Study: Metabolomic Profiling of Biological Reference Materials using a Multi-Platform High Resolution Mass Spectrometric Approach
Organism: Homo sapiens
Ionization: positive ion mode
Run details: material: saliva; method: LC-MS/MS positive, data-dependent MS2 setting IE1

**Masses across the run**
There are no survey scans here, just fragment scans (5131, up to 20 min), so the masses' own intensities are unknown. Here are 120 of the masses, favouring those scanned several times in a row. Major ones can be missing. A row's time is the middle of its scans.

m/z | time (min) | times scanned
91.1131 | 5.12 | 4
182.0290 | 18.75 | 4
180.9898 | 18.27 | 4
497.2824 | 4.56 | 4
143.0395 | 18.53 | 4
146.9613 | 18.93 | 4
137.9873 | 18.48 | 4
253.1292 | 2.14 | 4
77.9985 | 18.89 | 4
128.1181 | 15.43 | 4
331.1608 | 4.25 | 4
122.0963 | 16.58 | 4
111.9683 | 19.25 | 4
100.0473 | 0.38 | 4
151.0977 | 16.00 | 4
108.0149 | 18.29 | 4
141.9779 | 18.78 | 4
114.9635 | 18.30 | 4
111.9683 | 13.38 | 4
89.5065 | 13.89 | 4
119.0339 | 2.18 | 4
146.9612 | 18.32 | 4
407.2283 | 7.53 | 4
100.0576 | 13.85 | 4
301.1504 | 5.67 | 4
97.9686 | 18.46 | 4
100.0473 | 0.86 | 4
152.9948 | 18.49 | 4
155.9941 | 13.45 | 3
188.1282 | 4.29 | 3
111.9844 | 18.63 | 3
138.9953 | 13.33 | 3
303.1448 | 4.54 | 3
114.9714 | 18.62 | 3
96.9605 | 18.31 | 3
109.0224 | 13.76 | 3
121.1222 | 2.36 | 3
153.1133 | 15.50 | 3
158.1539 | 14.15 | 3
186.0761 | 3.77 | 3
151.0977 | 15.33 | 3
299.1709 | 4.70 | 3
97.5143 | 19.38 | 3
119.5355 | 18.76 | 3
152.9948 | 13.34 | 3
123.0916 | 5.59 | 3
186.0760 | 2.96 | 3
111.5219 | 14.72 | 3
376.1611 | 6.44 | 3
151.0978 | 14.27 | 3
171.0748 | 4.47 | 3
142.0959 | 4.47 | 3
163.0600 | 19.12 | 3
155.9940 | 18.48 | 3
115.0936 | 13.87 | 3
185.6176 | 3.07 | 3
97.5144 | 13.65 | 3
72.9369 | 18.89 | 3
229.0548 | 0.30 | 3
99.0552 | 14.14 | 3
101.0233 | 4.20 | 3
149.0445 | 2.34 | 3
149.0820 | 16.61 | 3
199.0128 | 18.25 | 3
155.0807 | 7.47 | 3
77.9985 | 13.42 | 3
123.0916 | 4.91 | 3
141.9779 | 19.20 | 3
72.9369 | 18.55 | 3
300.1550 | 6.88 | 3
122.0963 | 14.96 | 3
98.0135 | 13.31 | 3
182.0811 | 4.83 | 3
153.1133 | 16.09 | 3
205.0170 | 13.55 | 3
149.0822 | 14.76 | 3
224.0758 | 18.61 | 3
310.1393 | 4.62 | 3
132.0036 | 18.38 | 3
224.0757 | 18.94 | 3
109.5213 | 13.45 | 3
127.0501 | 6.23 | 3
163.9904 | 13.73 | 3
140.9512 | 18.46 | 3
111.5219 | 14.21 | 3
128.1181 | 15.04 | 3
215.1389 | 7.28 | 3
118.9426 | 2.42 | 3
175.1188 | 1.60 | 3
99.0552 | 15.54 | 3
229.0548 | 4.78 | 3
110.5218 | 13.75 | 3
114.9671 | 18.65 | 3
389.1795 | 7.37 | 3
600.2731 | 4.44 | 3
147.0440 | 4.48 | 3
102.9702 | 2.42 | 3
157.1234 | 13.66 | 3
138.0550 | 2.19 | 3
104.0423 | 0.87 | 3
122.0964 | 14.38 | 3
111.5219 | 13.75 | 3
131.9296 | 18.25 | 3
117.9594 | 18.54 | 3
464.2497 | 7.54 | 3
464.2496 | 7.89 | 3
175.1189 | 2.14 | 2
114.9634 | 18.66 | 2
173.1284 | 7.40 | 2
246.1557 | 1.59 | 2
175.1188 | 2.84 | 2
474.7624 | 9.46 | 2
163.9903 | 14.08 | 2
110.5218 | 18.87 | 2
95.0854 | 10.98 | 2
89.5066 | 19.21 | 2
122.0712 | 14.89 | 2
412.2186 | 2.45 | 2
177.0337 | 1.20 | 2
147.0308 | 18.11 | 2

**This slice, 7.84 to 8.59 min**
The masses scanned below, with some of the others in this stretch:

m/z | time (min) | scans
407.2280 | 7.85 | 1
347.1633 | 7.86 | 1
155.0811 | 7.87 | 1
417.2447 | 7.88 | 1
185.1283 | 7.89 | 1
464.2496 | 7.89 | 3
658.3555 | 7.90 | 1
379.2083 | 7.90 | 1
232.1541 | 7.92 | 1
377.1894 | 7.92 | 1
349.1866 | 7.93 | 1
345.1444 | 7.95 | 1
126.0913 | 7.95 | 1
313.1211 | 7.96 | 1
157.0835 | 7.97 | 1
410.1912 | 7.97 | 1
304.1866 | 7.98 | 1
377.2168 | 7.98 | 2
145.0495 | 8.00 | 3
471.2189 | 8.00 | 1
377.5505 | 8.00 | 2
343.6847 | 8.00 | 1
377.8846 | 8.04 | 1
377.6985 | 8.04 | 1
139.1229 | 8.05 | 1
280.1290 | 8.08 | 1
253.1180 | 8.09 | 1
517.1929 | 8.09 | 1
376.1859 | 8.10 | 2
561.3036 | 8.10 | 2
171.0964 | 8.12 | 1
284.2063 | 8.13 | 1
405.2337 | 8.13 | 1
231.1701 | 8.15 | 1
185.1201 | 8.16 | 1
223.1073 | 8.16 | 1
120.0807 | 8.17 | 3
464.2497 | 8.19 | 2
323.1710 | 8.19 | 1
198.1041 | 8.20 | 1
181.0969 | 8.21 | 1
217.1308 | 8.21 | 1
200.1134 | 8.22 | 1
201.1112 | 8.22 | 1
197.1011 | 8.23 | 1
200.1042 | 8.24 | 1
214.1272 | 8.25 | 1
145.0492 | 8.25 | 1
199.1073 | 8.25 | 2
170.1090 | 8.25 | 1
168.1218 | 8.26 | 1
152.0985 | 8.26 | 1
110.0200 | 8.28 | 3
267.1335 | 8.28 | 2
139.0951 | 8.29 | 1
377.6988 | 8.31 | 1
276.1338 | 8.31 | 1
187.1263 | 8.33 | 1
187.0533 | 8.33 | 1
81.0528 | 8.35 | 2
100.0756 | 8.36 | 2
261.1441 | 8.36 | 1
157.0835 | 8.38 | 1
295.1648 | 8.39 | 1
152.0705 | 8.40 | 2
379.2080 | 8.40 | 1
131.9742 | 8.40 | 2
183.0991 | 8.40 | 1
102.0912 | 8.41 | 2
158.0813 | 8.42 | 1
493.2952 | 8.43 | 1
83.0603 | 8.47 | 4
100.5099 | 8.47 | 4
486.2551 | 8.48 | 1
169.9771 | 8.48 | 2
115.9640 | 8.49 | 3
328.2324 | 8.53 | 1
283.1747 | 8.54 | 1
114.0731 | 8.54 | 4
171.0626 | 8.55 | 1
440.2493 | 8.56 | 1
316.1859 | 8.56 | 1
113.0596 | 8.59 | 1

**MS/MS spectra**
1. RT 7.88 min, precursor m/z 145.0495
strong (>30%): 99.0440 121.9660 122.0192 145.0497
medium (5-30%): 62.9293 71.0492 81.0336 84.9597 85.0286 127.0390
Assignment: Fragments: 127.0390 C6H7O3+, 99.0440 C5H7O2+, 85.0286 C4H5O2+, 81.0336 C5H5O+, 71.0492 C4H7O+. The ion is C6H9O4+.

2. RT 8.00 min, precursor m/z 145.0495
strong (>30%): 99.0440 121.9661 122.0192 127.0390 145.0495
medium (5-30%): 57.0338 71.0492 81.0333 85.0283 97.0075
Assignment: The ion is C6H9O4+.

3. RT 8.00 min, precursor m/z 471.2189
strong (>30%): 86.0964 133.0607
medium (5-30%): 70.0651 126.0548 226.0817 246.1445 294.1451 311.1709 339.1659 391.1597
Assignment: Ion C19H31N6O8+, likely [M+H]+ of C19H30N6O8; structure open.
Chance of each structure for C19H30N6O8 [M+H]+:
CC(C)CC(NC(=O)C(CC(N)=O)NC(=O)C1CCC(=O)N1)C(=O)NC(CC(N)=O)C(=O)O (in silico) (0.20)
other (0.80)

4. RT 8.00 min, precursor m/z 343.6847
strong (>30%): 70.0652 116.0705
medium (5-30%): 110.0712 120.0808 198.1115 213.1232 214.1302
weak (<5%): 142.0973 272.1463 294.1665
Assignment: Small ions: 120.0808 C8H10N+, 116.0705 C5H10NO2+, 110.0712 C5H8N3+, 70.0652 C4H8N+. Often a marker: 70.0652 (proline immonium); isomers are possible.

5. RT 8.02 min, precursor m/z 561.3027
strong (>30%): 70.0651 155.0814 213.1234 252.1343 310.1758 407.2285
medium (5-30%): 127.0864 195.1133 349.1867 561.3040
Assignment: Ion C27H41N6O7+, likely [M+H]+ of C27H40N6O7; structure open. Likely class: Polypeptides.
Chance of each structure for C27H40N6O7 [M+H]+:
NCC(=O)N1CCCC1C(=O)N1CCCC1C(=O)N1CCCC1C(=O)N1CCCC1C(=O)N1CCCC1C(=O)O (0.47)
O=C(NCC(=O)N1CCCC1C(=O)N1CCCC1C(=O)N1CCCC1C(=O)N1CCCC1C(=O)O)C1CCCN1 (in silico) (0.03)
other (0.50)

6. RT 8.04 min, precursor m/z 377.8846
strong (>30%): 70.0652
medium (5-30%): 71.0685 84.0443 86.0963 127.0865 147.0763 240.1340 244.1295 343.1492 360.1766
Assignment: Small ions: 147.0763 C5H11N2O3+, 127.0865 C6H11N2O+, 86.0963 C5H12N+, 84.0443 C4H6NO+, 70.0652 C4H8N+. Often a marker: 70.0652 (proline immonium); isomers are possible.

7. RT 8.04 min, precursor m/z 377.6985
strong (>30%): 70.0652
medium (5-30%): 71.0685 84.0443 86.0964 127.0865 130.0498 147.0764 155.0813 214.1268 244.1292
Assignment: Small ions: 155.0813 C7H11N2O2+, 147.0764 C5H11N2O3+, 127.0865 C6H11N2O+, 84.0443 C4H6NO+, 70.0652 C4H8N+. Often a marker: 70.0652 (proline immonium); isomers are possible.

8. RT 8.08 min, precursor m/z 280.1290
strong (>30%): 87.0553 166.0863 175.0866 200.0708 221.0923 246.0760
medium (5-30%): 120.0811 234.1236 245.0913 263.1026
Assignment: Fragment formulas: 221.0923 C11H13N2O3+, 200.0708 C12H10NO2+, 166.0863 C9H12NO2+, 87.0553 C3H7N2O+. Level 2: asparaginyl-phenylalanine | C13H17N3O4 | [M+H]+ | NC(=O)CC(N)C(=O)NC(Cc1ccccc1)C(=O)O

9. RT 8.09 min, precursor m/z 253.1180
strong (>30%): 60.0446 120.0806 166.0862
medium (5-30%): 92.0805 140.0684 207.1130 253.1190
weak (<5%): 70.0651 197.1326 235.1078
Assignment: The precursor loses C3H5NO2 (a serine residue) to 166.0862. Marker ions: 120.0806 phenylalanine immonium. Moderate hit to Ser-phe, C(Cc1ccccc1)(NC(=O)C(N)CO)C(=O)O; C12H16N2O4 as [M+H]+. The formula is firmer than the structure.

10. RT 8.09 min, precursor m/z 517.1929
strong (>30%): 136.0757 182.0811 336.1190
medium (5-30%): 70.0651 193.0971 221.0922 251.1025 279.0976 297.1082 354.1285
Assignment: Ion C24H29N4O9+, likely [M+H]+ of C24H28N4O9; structure open.
Chance of each structure for C24H28N4O9 [M+H]+:
NC(Cc1ccc(O)cc1)C(=O)NCC(=O)NC(CC(=O)O)C(=O)NC(Cc1ccc(O)cc1)C(=O)O (in silico) (0.18)
other (0.82)

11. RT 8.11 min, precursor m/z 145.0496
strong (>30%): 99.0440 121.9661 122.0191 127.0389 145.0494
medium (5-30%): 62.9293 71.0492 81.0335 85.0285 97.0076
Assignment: The ion is C6H9O4+.

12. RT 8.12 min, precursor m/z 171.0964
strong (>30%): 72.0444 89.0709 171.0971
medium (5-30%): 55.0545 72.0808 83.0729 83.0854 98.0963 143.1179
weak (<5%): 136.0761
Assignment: Small ions: 98.0963 C6H12N+, 83.0854 C6H11+, 72.0808 C4H10N+, 55.0545 C4H7+.

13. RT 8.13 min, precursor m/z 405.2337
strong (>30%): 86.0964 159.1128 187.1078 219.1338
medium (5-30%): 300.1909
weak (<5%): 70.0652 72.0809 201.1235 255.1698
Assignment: Ion C17H33N4O7+, likely [M+H]+ of C17H32N4O7; structure open. Likely class: Polypeptides.
Chance of each structure for C17H32N4O7 [M+H]+:
CC(C)CC(NC(=O)C(NC(=O)C(N)CO)C(C)C)C(=O)NC(CO)C(=O)O (0.44)
CCC(C)C(NC(=O)C(NC(=O)C(N)CO)C(C)C)C(=O)NC(CO)C(=O)O (in silico) (0.04)
other (0.52)

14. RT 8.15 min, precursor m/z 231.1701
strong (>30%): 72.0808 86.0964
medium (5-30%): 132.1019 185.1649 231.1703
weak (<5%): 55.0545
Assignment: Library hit: ValylIsoleucine; C11H22N2O3; [M+H]+; CCC(C)C(NC(=O)C(N)C(C)C)C(=O)O. A positional isomer or stereoisomer could give the same spectrum.

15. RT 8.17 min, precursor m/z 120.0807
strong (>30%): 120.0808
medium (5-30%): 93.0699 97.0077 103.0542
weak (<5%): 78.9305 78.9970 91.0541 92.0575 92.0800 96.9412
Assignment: The ion is C8H10N+. Possibly formed in the source.

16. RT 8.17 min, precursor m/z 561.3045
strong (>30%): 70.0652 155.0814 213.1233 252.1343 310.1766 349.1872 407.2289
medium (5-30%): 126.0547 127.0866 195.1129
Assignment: Fragment formulas: 407.2289 C20H31N4O5+, 70.0652 C4H8N+. Ion C27H41N6O7+, likely [M+H]+ of C27H40N6O7; structure open.
Chance of each structure for C27H40N6O7 [M+H]+:
NCC(=O)N1CCCC1C(=O)N1CCCC1C(=O)N1CCCC1C(=O)N1CCCC1C(=O)N1CCCC1C(=O)O (0.47)
O=C(NCC(=O)N1CCCC1C(=O)N1CCCC1C(=O)N1CCCC1C(=O)N1CCCC1C(=O)O)C1CCCN1 (in silico) (0.03)
other (0.50)

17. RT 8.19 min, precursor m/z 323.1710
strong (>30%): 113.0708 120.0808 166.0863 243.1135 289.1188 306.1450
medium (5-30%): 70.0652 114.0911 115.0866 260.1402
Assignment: Ion C15H23N4O4+, likely [M+H]+ of C15H22N4O4; structure open.
Chance of each structure for C15H22N4O4 [M+H]+:
NC(=O)NCCCC(N)C(=O)NC(Cc1ccccc1)C(=O)O (in silico) (0.21)
other (0.79)

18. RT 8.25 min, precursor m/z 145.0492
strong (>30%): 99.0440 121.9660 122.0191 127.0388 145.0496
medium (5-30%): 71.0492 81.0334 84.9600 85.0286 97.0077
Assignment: Neutral losses: H2O to 127.0388, CH2O2 to 99.0440, C2H2O3 to 71.0492. Assigned ions: 127.0388 C6H7O3+, 99.0440 C5H7O2+, 81.0334 C5H5O+, 71.0492 C4H7O+. The ion is C6H9O4+.

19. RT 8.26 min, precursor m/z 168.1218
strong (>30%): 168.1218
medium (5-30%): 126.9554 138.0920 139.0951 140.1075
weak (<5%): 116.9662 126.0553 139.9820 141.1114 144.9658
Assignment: Unknown.

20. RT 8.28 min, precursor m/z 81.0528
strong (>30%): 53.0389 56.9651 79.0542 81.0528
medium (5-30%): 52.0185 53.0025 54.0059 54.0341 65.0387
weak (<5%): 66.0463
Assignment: No confident match or formula.

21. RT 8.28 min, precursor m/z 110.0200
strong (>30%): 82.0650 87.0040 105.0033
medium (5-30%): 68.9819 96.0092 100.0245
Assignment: Likely inorganic or metal-containing ion. A better scan would help confirm this.

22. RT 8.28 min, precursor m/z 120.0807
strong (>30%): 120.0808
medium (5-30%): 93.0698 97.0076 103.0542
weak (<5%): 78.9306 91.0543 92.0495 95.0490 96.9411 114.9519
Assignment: Fragment formulas: 103.0542 C8H7+, 93.0698 C7H9+, 91.0543 C7H7+. The ion is C8H10N+. Possibly formed in the source.

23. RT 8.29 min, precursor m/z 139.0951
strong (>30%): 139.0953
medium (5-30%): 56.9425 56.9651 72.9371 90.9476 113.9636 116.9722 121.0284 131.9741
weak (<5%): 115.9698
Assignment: Not annotated.

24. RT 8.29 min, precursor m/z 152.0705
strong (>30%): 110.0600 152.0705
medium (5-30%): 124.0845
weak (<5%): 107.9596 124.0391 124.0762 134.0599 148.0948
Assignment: The ion is C8H10NO2+.

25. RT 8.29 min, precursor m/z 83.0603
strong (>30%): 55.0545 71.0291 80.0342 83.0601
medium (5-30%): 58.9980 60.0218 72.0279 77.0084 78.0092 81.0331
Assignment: Best ion formula, uncertain: C4H7N2+. Possibly formed in the source.

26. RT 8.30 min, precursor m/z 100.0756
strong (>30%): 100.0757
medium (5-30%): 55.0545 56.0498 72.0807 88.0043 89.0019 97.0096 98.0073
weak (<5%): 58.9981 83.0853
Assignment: Neutral losses: CO to 72.0807, CH3NO to 55.0545. Assigned ions: 72.0807 C4H10N+, 56.0498 C3H6N+, 55.0545 C4H7+. The ion is C5H10NO+.

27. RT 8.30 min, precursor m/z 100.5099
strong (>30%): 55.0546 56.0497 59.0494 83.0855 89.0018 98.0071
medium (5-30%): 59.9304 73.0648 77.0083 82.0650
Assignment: Not annotated.

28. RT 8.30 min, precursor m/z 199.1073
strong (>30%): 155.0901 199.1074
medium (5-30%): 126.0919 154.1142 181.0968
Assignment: Best ion formula, uncertain: C9H15N2O3+. Another ion of the same compound would help confirm this. Some main peaks are unassigned, so the spectrum may be mixed.

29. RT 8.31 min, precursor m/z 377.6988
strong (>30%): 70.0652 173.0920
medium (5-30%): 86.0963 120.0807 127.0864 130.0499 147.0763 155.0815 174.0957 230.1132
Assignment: Small ions: 173.0920 C7H13N2O3+, 155.0815 C7H11N2O2+, 147.0763 C5H11N2O3+, 120.0807 C8H10N+, 70.0652 C4H8N+. Often a marker: 70.0652 (proline immonium); isomers are possible.

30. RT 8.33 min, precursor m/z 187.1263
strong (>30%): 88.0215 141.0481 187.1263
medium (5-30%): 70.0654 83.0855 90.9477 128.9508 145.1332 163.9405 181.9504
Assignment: [M+H]+ of C9H18N2S; best candidate, uncertain: 3-cyclohexyl-1,1-dimethylthiourea, CN(C)C(=S)NC1CCCCC1. A better scan would help confirm this.
Chance of each structure for C9H18N2S [M+H]+:
3-cyclohexyl-1,1-dimethylthiourea, CN(C)C(=S)NC1CCCCC1 (0.53)
other (0.47)

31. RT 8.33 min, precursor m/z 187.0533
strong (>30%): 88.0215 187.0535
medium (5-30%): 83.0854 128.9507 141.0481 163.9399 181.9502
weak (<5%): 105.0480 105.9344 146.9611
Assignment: Ion C7H11N2O2S+, likely [M+H]+ of C7H10N2O2S; structure open.

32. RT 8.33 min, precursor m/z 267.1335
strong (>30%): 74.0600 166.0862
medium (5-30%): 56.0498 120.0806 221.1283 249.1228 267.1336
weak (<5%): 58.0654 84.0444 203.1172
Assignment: Peaks explained: 166.0862 C9H12NO2+, 74.0600 C3H8NO+. Neutral formula C13H18N2O4 ([M+H]+); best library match H-Thr-Phe-OH, SMILES CC(O)C(N)C(=O)NC(Cc1ccccc1)C(=O)O.

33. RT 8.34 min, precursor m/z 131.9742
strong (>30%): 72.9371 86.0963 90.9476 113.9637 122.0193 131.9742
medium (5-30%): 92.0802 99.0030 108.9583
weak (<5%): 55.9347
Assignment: Likely iron adduct ion: FeC2H6NO2+.

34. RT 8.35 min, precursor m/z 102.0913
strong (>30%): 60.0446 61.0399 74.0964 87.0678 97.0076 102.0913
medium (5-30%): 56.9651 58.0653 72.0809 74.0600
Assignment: Neutral losses: CO to 74.0964, C2H4 to 74.0600, CH2O to 72.0809, C3H6 to 60.0446. Fragment formulas: 74.0964 C4H12N+, 60.0446 C2H6NO+, 58.0653 C3H8N+. The ion is C5H12NO+.

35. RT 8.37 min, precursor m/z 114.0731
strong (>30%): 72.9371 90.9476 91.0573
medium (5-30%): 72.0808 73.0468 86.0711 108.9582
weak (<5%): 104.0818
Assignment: Unknown.

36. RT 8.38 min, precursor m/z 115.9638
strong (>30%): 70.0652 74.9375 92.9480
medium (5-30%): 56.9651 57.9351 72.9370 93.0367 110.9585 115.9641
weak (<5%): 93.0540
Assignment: Likely nickel adduct ion: NiC2H4NO+. A better scan would help confirm this.

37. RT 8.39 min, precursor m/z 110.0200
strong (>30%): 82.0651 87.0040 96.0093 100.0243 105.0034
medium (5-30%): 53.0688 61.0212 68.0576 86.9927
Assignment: Likely inorganic or metal-containing ion. A better scan would help confirm this.

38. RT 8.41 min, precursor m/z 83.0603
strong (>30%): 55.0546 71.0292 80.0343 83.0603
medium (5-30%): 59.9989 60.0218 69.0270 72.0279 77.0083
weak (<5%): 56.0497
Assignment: Ion C4H7N2+, likely [M+H]+ of C4H6N2; structure open.

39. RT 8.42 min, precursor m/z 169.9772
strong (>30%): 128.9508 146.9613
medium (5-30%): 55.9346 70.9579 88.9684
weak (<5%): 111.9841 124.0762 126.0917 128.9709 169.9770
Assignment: Likely inorganic or metal-containing ion.

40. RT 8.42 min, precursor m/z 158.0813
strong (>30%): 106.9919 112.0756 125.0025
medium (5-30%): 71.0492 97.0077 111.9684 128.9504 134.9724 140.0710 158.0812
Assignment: Neutral losses: CH2O2 to 112.0756. Peaks explained: 112.0756 C6H10NO+, 71.0492 C4H7O+. Ion C7H12NO3+, likely [M+H]+ of C7H11NO3; structure open.

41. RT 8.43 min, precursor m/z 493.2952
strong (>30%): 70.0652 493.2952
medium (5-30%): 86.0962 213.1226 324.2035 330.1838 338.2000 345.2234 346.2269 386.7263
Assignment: Small ions: 86.0962 C5H12N+, 70.0652 C4H8N+. Often a marker: 86.0962 (leucine or isoleucine immonium), 70.0652 (proline immonium); isomers are possible.

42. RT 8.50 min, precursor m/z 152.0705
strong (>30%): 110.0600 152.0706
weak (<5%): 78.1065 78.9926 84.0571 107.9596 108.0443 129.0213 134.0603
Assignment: The ion is C8H10NO2+.

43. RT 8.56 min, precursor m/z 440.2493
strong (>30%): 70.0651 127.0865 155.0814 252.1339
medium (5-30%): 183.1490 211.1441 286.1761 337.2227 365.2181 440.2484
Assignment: Fragments: 155.0814 C7H11N2O2+, 127.0865 C6H11N2O+. Ion C20H34N5O6+, likely [M+H]+ of C20H33N5O6; structure open.
Chance of each structure for C20H33N5O6 [M+H]+:
CCC(C)C(NC(=O)C1CCCN1C(=O)C1CCCN1C(=O)CN)C(=O)NCC(=O)O (in silico) (0.08)
CC(C)CC(NC(=O)C1CCCN1C(=O)C1CCCN1C(=O)CN)C(=O)NCC(=O)O (in silico) (0.04)
other (0.88)

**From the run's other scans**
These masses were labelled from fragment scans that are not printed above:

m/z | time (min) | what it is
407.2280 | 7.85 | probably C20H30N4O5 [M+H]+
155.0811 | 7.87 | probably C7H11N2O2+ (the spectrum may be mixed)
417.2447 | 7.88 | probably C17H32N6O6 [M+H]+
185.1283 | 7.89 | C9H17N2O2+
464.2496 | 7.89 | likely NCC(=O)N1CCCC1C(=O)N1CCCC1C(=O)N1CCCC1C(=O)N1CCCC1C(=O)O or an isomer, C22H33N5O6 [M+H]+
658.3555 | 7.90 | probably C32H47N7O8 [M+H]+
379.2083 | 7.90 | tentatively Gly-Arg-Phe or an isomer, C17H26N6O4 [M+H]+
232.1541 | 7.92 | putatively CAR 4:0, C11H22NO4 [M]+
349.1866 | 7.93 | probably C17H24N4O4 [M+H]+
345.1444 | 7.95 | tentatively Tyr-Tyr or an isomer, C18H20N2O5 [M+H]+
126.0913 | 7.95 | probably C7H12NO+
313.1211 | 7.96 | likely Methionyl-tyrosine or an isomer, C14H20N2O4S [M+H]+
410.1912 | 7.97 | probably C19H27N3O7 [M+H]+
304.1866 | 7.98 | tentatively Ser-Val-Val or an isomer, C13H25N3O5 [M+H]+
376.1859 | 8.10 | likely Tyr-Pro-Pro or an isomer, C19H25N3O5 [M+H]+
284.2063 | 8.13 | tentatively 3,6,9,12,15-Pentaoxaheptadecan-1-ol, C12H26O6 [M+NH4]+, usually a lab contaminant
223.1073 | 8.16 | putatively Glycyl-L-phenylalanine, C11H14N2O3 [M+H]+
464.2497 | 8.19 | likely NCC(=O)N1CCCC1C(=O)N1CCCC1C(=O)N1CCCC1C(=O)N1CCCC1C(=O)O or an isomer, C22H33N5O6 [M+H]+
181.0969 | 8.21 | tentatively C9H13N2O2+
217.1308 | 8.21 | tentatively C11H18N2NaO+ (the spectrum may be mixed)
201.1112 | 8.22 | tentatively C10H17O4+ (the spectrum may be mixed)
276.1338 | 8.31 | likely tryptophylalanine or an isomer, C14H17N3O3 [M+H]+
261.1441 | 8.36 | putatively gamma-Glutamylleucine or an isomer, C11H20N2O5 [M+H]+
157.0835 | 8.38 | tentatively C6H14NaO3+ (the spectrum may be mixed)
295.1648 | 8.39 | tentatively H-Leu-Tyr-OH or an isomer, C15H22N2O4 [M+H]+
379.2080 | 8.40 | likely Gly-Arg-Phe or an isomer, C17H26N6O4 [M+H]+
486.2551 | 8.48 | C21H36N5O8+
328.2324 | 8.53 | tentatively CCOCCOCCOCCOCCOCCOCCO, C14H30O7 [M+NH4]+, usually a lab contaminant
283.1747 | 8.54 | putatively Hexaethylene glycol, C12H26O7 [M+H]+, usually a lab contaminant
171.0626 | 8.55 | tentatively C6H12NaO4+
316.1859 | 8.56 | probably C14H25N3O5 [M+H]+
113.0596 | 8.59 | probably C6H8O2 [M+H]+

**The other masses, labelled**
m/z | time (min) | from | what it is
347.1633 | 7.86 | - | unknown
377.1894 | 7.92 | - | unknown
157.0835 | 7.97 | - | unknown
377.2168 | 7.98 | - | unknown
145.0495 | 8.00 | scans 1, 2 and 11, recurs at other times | C6H9O4+ (perhaps background, or a peak's tail)
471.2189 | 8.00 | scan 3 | probably C19H30N6O8 [M+H]+
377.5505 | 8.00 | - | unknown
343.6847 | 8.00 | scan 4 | unknown
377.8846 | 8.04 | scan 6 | unknown
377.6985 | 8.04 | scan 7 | unknown
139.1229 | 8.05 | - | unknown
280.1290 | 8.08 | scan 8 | putatively asparaginyl-phenylalanine, C13H17N3O4 [M+H]+
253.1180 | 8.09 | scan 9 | tentatively Ser-phe or an isomer, C12H16N2O4 [M+H]+
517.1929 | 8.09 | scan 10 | probably C24H28N4O9 [M+H]+
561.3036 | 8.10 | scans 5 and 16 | probably C27H40N6O7 [M+H]+
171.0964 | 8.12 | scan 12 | unknown
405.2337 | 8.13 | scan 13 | probably C17H32N4O7 [M+H]+
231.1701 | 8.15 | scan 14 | putatively ValylIsoleucine or an isomer, C11H22N2O3 [M+H]+
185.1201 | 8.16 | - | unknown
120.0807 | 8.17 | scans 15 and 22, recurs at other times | C8H10N+ (perhaps background, or a peak's tail)
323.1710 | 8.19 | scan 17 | probably C15H22N4O4 [M+H]+
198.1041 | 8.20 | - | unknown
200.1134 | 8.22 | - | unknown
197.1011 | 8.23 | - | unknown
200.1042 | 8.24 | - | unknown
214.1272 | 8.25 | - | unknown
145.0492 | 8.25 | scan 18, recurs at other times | C6H9O4+ (perhaps background, or a peak's tail)
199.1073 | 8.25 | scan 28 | tentatively C9H15N2O3+ (the spectrum may be mixed)
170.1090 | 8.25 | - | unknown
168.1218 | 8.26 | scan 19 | unknown
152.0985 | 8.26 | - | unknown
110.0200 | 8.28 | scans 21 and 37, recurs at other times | probably an inorganic or metal-containing ion (perhaps background, or a peak's tail)
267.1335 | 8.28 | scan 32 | putatively H-Thr-Phe-OH, C13H18N2O4 [M+H]+
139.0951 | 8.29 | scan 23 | unknown
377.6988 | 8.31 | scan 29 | unknown
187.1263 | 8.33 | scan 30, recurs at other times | tentatively 3-cyclohexyl-1,1-dimethylthiourea, C9H18N2S [M+H]+ (perhaps background, or a peak's tail)
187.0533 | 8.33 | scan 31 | probably C7H10N2O2S [M+H]+
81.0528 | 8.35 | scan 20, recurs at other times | unknown (perhaps background, or a peak's tail)
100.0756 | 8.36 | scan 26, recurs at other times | probably C5H10NO+ (perhaps background, or a peak's tail)
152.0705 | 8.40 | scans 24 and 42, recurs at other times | C8H10NO2+ (perhaps background, or a peak's tail)
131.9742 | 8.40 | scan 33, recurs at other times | probably an iron adduct ion (perhaps background, or a peak's tail)
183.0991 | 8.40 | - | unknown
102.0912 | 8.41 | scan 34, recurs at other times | C5H12NO+ (perhaps background, or a peak's tail)
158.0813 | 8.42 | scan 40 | probably C7H11NO3 [M+H]+
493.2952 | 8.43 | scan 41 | unknown
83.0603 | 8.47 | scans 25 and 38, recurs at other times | probably C4H6N2 [M+H]+ (perhaps background, or a peak's tail)
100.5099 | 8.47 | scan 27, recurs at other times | unknown (perhaps background, or a peak's tail)
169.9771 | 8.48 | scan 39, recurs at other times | probably an inorganic or metal-containing ion (perhaps background, or a peak's tail)
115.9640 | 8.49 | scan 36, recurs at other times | probably a nickel adduct ion (perhaps background, or a peak's tail)
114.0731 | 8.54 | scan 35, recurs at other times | unknown (perhaps background, or a peak's tail)
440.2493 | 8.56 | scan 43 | probably C20H33N5O6 [M+H]+